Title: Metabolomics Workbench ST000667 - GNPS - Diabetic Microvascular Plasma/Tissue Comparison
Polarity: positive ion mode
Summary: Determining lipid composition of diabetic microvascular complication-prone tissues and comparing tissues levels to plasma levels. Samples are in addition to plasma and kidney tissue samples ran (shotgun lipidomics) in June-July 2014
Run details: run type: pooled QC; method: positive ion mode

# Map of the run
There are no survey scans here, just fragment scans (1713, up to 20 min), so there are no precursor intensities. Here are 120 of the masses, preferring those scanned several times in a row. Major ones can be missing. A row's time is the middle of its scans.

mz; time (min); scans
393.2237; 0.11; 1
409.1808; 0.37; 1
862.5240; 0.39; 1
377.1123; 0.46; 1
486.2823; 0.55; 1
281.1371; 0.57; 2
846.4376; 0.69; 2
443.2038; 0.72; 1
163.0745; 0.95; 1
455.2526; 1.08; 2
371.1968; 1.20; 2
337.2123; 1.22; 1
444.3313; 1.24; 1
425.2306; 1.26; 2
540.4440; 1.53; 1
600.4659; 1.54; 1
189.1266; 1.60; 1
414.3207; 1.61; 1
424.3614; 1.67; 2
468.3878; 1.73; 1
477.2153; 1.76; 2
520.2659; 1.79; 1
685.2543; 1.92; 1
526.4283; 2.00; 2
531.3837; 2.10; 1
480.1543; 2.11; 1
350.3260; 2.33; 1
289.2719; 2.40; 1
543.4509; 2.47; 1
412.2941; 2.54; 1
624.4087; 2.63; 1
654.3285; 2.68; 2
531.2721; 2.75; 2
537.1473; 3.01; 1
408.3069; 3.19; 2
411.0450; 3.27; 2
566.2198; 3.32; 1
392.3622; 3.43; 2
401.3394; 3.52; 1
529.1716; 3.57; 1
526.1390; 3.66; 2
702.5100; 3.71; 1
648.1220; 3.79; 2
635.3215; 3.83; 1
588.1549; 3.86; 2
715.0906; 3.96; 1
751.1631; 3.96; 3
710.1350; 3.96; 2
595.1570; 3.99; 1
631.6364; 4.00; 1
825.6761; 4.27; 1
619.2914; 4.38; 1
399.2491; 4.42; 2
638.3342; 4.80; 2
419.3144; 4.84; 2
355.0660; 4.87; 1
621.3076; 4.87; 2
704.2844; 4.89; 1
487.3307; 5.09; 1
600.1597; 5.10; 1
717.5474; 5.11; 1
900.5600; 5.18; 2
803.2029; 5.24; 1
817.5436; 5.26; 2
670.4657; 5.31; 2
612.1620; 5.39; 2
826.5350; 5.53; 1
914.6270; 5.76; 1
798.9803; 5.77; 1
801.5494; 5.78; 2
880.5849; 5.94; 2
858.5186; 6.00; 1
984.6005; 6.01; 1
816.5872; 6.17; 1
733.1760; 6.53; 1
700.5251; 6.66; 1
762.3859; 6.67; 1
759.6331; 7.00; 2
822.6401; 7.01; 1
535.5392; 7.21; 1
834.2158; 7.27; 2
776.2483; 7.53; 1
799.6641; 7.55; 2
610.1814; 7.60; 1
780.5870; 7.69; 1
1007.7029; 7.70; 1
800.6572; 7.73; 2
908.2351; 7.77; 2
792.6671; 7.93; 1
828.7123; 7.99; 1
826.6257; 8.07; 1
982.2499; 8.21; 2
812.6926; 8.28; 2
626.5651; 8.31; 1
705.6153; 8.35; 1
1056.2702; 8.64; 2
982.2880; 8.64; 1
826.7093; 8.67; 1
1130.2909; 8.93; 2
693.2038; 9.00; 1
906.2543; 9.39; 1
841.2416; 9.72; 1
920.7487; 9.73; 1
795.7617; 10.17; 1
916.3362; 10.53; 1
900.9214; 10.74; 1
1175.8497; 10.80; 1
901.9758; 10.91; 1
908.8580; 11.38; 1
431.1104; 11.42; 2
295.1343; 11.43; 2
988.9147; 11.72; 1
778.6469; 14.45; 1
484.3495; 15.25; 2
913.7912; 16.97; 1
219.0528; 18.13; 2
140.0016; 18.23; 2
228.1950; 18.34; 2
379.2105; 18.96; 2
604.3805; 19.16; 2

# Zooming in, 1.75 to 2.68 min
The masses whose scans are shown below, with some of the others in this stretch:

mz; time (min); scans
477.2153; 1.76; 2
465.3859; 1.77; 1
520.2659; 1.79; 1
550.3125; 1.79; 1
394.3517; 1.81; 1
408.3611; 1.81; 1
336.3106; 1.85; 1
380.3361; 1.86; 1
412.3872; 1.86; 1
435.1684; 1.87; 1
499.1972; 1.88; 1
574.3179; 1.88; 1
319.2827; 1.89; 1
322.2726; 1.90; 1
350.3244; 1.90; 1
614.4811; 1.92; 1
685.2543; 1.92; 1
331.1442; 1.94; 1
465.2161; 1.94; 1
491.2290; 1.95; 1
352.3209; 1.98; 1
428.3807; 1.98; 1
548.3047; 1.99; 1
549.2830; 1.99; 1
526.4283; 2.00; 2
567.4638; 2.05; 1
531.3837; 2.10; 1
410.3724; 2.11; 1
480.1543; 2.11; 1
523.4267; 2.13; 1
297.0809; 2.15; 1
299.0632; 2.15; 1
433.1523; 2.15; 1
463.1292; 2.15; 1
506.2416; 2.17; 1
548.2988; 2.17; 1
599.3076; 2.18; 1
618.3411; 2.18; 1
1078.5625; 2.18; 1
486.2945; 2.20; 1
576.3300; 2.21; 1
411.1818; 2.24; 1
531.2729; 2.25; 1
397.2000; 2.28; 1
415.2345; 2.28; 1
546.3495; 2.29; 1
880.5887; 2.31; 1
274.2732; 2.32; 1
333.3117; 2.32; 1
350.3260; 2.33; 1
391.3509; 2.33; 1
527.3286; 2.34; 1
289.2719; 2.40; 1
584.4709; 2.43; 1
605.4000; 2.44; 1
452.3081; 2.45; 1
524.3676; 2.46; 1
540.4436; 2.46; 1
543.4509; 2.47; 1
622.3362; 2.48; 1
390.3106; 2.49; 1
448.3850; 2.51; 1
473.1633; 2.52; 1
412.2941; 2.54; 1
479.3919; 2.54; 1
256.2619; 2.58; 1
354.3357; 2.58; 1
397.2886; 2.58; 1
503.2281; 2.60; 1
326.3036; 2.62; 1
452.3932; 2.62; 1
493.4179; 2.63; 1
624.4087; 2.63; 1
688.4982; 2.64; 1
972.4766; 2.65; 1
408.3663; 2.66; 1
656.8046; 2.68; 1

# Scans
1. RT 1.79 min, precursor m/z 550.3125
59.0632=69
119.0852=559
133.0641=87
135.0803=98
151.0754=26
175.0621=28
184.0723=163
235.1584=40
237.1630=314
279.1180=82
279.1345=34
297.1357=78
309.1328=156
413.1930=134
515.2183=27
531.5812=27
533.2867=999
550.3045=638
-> Mass differences fit NH3 to 533.2867. Ranked ion formulas (unconfirmed): C33H44NO6+ 0.51; C26H49NO9P+ 0.33; C28H44N3O8+ 0.08. Under C33H44NO6+: fragments: 533.2867 C33H41O6+, 413.1930 C24H29O6+, 309.1328 C16H21O6+, 279.1180 C22H15+, 237.1630 C18H21+, 135.0803 C9H11O+, 133.0641 C9H9O+, 119.0852 C9H11+. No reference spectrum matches.

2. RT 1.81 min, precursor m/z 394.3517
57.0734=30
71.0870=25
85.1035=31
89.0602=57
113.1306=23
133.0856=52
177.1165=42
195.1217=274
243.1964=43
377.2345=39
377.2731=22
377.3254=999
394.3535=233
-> Tentative composition C21H48NO5+. This scan alone may not settle the call. Estimated probability 0.53.
Candidates for C21H44O5 [M+NH4]+, with the chance of each:
2-[2-[2-(2-tridecoxyethoxy)ethoxy]ethoxy]ethanol, CCCCCCCCCCCCCOCCOCCOCCOCCO: 21%
2-[2-[2-[2-(11-methyldodecoxy)ethoxy]ethoxy]ethoxy]ethanol, CC(C)CCCCCCCCCCOCCOCCOCCOCCO: 4%
none of these: 75%
Peak assignments:
394.3535: precursor
377.3254: C21H45O5+
195.1217: C8H19O5+

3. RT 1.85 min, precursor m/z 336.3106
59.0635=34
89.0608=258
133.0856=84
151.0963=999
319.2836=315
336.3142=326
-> [M+NH4]+ of C18H38O4; probably Triethylene Glycol Monododecyl Ether, CCCCCCCCCCCCOCCOCCOCCO or a near isomer. Estimated probability 0.70. Class: Organooxygen compounds.
Peak assignments:
336.3142: precursor
319.2836: C18H39O4+
151.0963: C6H15O4+

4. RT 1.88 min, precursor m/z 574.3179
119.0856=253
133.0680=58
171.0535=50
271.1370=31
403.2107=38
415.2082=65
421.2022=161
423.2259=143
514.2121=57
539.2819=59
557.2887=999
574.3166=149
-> Fragments with one fitting formula: 119.0856 C9H11+. No formula scored well. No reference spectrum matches.

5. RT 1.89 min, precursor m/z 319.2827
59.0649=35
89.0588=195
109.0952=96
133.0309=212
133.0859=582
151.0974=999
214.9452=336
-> Appears at about the same time as scan 3, and the two masses fit one molecule, C18H38O4, as [M+NH4]+ there and [M+H]+ here. So this ion is probably C18H39O4+.
Peak assignments:
151.0974: C6H15O4+

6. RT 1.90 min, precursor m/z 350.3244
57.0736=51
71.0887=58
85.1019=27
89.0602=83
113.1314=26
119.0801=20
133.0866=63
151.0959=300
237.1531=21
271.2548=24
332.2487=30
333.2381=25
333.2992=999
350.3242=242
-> C19H44NO4+; most likely C19H40O4 as [M+NH4]+. No structure assigned. Estimated probability 0.71. Class: Organooxygen compounds.
Candidates for C19H40O4 [M+NH4]+, with the chance of each:
2-[2-(2-tridecoxyethoxy)ethoxy]ethanol, CCCCCCCCCCCCCOCCOCCOCCO: 17%
2-[2-[2-(11-methyldodecoxy)ethoxy]ethoxy]ethanol, CC(C)CCCCCCCCCCOCCOCCOCCO: 5%
none of these: 78%
Peak assignments:
350.3242: precursor
333.2992: C19H41O4+
151.0959: C6H15O4+

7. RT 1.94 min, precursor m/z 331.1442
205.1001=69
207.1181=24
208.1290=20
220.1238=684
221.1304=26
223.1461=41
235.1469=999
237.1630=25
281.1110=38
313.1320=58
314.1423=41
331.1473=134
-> Ranked ion formulas (unconfirmed): C18H23N2O2S+ 0.09. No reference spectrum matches.

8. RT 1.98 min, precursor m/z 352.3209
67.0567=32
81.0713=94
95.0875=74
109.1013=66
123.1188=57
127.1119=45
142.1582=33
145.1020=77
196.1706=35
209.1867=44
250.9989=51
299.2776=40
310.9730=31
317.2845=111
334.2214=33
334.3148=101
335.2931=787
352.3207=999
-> Composition C22H42NO2+; not identified further. This scan alone may not settle the call. Estimated probability 0.97.
Peak assignments:
352.3207: precursor
335.2931: C22H39O2+
317.2845: C22H37O+
196.1706: C12H22NO+
145.1020: C11H13+
142.1582: C9H20N+
127.1119: C8H15O+
109.1013: C8H13+

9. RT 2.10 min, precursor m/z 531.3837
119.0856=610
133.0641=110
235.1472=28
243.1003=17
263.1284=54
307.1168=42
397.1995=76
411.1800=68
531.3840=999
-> C27H56NaO8+; most likely C27H56O8 as [M+Na]+. No structure assigned. Estimated probability 0.86. Class: Organooxygen compounds. Another ion of the same compound would help confirm this.
Peak assignments:
531.3840: precursor
133.0641: C9H9O+
119.0856: C9H11+

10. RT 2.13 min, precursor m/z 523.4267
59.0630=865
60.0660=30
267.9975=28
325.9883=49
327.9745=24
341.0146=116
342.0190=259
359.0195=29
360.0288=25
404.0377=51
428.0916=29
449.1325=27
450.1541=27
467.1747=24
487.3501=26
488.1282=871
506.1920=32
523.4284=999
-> Tentative composition C27H59N2O7+. Another ion of the same compound would help confirm this.

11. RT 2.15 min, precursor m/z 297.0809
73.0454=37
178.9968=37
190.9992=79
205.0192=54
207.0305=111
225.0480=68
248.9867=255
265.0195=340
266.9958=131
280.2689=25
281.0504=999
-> Likely siloxane background ion. Estimated probability 0.95.

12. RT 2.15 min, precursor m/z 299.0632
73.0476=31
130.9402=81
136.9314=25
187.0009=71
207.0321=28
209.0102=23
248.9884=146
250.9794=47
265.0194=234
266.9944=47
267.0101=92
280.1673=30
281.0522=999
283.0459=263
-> Likely siloxane background ion. Estimated probability 0.95.

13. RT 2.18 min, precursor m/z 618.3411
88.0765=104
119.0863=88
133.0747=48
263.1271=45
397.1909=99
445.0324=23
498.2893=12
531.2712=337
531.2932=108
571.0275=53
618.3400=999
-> Fragments with one fitting formula: 119.0863 C9H11+, 88.0765 C4H10NO+. No formula scored well. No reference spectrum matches.

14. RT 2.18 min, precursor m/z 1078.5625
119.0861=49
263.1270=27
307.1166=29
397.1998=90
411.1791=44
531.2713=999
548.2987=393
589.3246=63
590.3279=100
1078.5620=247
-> Tentative composition C66H80NO12+. Another ion of the same compound would help confirm this. Some main peaks are unassigned, so the spectrum may be mixed.

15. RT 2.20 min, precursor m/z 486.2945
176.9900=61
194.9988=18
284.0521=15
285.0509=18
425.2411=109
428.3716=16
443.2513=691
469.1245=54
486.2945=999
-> Probably LPE O-18:2, C23H46NO6P, as [M+Na]+. Estimated probability 0.87.
Peak assignments:
486.2945: precursor
443.2513: C21H41NaO6P+
425.2411: C21H39NaO5P+

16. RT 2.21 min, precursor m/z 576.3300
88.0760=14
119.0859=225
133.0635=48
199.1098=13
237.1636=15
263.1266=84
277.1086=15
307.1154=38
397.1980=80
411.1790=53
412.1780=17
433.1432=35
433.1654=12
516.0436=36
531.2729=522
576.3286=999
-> Mass differences fit C2H7N to 531.2729. Fragments with one fitting formula: 119.0859 C9H11+. No formula scored well. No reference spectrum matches.

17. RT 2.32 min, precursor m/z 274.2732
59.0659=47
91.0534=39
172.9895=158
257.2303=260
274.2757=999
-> Tentative composition C16H36NO2+.

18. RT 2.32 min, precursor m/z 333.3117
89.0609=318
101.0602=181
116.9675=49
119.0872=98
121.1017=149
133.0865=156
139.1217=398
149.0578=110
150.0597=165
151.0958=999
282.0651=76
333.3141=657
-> Fragments with one fitting formula: 133.0865 C6H13O3+, 121.1017 C9H13+, 101.0602 C5H9O2+. No formula scored well. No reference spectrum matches.

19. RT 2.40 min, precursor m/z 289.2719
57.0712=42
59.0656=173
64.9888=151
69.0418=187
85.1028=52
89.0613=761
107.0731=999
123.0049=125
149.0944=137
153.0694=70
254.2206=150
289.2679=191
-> Tentative composition C17H37O3+. The call may need more than this one scan.

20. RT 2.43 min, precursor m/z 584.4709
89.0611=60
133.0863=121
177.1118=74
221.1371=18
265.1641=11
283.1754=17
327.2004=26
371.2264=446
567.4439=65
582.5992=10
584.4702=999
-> [M+NH4]+ of C30H62O9; a weak lead is CCCCCCCCCCCCCCOCCOCCOCCOCCOCCOCCOCCOCCO or something close to it. Estimated probability 0.51. Class: Organooxygen compounds.
Candidates for C30H62O9 [M+NH4]+, with the chance of each:
CCCCCCCCCCCCCCOCCOCCOCCOCCOCCOCCOCCOCCO: 39%
CCCCCCCCCCCCC(C)OCCOCCOCCOCCOCCOCCOCCOCCO (in silico): 5%
none of these: 56%
Peak assignments:
584.4702: precursor
567.4439: C30H63O9+
371.2264: C16H35O9+
327.2004: C14H31O8+
221.1371: C10H21O5+
177.1118: C8H17O4+
133.0863: C6H13O3+

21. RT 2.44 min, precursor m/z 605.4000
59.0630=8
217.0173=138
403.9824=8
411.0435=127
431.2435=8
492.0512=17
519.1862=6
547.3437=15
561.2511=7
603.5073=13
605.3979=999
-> Comes out with scan 20, and the two masses fit one molecule, C30H62O9, as [M+NH4]+ there and [M+K]+ here. So this ion is probably C30H62KO9+.

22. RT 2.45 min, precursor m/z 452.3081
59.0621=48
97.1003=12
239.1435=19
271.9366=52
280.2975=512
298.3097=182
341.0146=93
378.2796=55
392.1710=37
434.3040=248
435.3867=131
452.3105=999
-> Tentative composition C22H47NO6P+. This scan alone may not settle the call.

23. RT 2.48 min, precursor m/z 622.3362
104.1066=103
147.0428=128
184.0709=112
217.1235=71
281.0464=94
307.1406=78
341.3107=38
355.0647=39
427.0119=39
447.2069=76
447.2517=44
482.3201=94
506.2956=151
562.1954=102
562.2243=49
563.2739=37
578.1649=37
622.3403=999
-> Fragments with one fitting formula: 104.1066 C5H14NO+. No formula scored well. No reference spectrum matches.

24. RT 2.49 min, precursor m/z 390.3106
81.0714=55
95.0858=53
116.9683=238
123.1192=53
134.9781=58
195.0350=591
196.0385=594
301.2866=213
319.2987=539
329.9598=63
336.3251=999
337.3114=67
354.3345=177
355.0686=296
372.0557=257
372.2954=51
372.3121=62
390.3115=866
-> Mass differences fit HCl to 354.3345. Fragments with one fitting formula: 95.0858 C7H11+. No formula scored well. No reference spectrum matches.

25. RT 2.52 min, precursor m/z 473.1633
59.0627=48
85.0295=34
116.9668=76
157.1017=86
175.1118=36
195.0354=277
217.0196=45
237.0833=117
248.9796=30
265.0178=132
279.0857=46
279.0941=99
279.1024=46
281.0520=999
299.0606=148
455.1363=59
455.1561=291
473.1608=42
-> Mass differences fit H2O to 455.1561. Fragments with one fitting formula: 157.1017 C12H13+. No formula scored well. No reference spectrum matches.

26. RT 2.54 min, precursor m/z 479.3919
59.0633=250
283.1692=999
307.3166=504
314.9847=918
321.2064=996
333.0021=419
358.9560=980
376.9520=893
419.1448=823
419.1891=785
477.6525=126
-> Composition C26H55O7+; not identified further. Another ion of the same compound would help confirm this.

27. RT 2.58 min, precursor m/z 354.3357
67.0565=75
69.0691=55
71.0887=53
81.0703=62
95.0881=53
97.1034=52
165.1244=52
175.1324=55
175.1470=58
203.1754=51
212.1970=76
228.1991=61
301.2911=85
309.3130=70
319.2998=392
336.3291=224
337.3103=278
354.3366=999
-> Composition C22H44NO2+; not identified further. This scan alone may not settle the call.

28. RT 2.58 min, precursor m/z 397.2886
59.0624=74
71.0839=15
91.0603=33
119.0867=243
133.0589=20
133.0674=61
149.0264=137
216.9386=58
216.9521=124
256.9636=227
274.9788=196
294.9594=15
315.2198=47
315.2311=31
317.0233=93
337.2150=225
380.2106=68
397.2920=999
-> Tentative composition C21H42NaO5+. Another ion of the same compound would help confirm this.

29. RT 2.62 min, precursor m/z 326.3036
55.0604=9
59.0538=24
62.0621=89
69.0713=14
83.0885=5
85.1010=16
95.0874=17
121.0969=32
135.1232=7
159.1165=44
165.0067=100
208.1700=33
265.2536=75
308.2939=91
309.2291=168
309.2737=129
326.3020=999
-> Mass differences fit H2O to 308.2939. Fragments with one fitting formula: 121.0969 C4H13N2O2+, 85.1010 C6H13+. No formula scored well. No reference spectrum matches.

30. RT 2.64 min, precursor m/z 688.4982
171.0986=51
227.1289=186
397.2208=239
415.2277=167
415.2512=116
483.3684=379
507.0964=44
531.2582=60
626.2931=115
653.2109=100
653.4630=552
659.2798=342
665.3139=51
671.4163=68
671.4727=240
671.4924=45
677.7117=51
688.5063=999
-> Mass differences fit NH3 to 671.4727, H2O + NH3 to 653.4630. No formula scored well. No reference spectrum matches.

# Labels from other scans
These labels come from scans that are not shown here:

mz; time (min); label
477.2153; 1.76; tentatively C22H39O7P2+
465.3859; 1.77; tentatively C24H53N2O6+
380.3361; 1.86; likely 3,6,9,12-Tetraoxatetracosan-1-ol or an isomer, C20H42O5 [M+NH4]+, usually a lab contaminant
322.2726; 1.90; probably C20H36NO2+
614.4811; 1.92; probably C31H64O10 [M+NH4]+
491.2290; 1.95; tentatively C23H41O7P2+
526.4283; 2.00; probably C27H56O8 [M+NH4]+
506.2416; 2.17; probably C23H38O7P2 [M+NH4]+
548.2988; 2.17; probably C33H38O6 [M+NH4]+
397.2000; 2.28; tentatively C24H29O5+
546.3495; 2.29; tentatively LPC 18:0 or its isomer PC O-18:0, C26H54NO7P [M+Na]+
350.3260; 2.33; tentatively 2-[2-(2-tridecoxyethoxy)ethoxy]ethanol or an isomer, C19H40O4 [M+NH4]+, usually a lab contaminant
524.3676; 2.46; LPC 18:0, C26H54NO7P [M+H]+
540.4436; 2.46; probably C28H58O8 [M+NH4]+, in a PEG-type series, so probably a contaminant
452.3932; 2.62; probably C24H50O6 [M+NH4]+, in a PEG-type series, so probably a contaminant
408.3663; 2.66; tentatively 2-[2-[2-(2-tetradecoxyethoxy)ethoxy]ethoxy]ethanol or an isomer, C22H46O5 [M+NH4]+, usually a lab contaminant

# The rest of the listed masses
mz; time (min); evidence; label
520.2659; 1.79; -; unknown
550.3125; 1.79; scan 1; unknown
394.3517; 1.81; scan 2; tentatively C21H48NO5+
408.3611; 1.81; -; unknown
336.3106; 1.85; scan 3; likely Triethylene Glycol Monododecyl Ether or an isomer, C18H38O4 [M+NH4]+, usually a lab contaminant
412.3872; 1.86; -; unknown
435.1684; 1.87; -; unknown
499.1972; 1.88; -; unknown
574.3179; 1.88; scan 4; unknown
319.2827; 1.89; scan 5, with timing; probably [M+H]+ of the molecule that gives 336.3106 (likely Triethylene Glycol Monododecyl Ether or an isomer), usually a lab contaminant
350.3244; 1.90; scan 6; probably C19H40O4 [M+NH4]+
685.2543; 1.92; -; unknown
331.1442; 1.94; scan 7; unknown
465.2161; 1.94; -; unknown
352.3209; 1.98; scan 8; probably C22H42NO2+
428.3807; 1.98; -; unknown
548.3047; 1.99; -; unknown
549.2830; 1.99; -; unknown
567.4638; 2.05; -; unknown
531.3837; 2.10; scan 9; probably C27H56O8 [M+Na]+
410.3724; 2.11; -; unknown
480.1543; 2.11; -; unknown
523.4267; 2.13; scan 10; tentatively C27H59N2O7+
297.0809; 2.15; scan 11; probably a siloxane background ion
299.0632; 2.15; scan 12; probably a siloxane background ion
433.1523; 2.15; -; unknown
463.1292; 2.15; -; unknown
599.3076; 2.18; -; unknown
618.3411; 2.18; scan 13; unknown
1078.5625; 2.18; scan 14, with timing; probably [2M+NH4]+ of the molecule that gives 548.2988 (C33H38O6)
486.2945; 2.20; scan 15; likely LPE O-18:2, C23H46NO6P [M+Na]+
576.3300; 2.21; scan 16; unknown
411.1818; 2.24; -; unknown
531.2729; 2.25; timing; probably [M+H]+ of the molecule that gives 548.2988 (C33H38O6)
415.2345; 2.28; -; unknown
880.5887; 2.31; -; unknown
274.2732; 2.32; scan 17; tentatively C16H36NO2+
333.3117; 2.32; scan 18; unknown
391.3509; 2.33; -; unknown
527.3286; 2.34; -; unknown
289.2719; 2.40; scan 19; tentatively C17H37O3+
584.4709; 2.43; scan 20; tentatively CCCCCCCCCCCCCCOCCOCCOCCOCCOCCOCCOCCOCCO or an isomer, C30H62O9 [M+NH4]+, usually a lab contaminant
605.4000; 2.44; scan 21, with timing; probably [M+K]+ of the molecule that gives 584.4709 (tentatively CCCCCCCCCCCCCCOCCOCCOCCOCCOCCOCCOCCOCCO or an isomer), usually a lab contaminant
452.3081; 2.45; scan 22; tentatively C22H47NO6P+
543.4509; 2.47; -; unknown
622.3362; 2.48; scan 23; unknown
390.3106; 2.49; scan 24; unknown
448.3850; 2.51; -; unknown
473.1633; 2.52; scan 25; unknown
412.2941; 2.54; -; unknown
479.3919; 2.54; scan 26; probably C26H55O7+, in a PEG-type series, so probably a contaminant
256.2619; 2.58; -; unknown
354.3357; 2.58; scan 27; probably C22H44NO2+
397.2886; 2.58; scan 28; tentatively C21H42NaO5+
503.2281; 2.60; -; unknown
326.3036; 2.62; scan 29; unknown
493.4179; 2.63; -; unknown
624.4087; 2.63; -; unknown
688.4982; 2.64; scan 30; unknown
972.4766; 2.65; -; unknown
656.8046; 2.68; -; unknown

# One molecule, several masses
- At 1.85 min, 2 masses probably come from one molecule, likely Triethylene Glycol Monododecyl Ether or an isomer (C18H38O4), usually a lab contaminant: 336.3106 [M+NH4]+ and 319.2827 [M+H]+.
- At 2.17 min, 3 masses probably come from one molecule, C33H38O6: 548.2988 [M+NH4]+, 531.2729 [M+H]+ and 1078.5625 [2M+NH4]+.
- At 2.43 min, 2 masses probably come from one molecule, tentatively CCCCCCCCCCCCCCOCCOCCOCCOCCOCCOCCOCCOCCO or an isomer (C30H62O9), usually a lab contaminant: 584.4709 [M+NH4]+ and 605.4000 [M+K]+.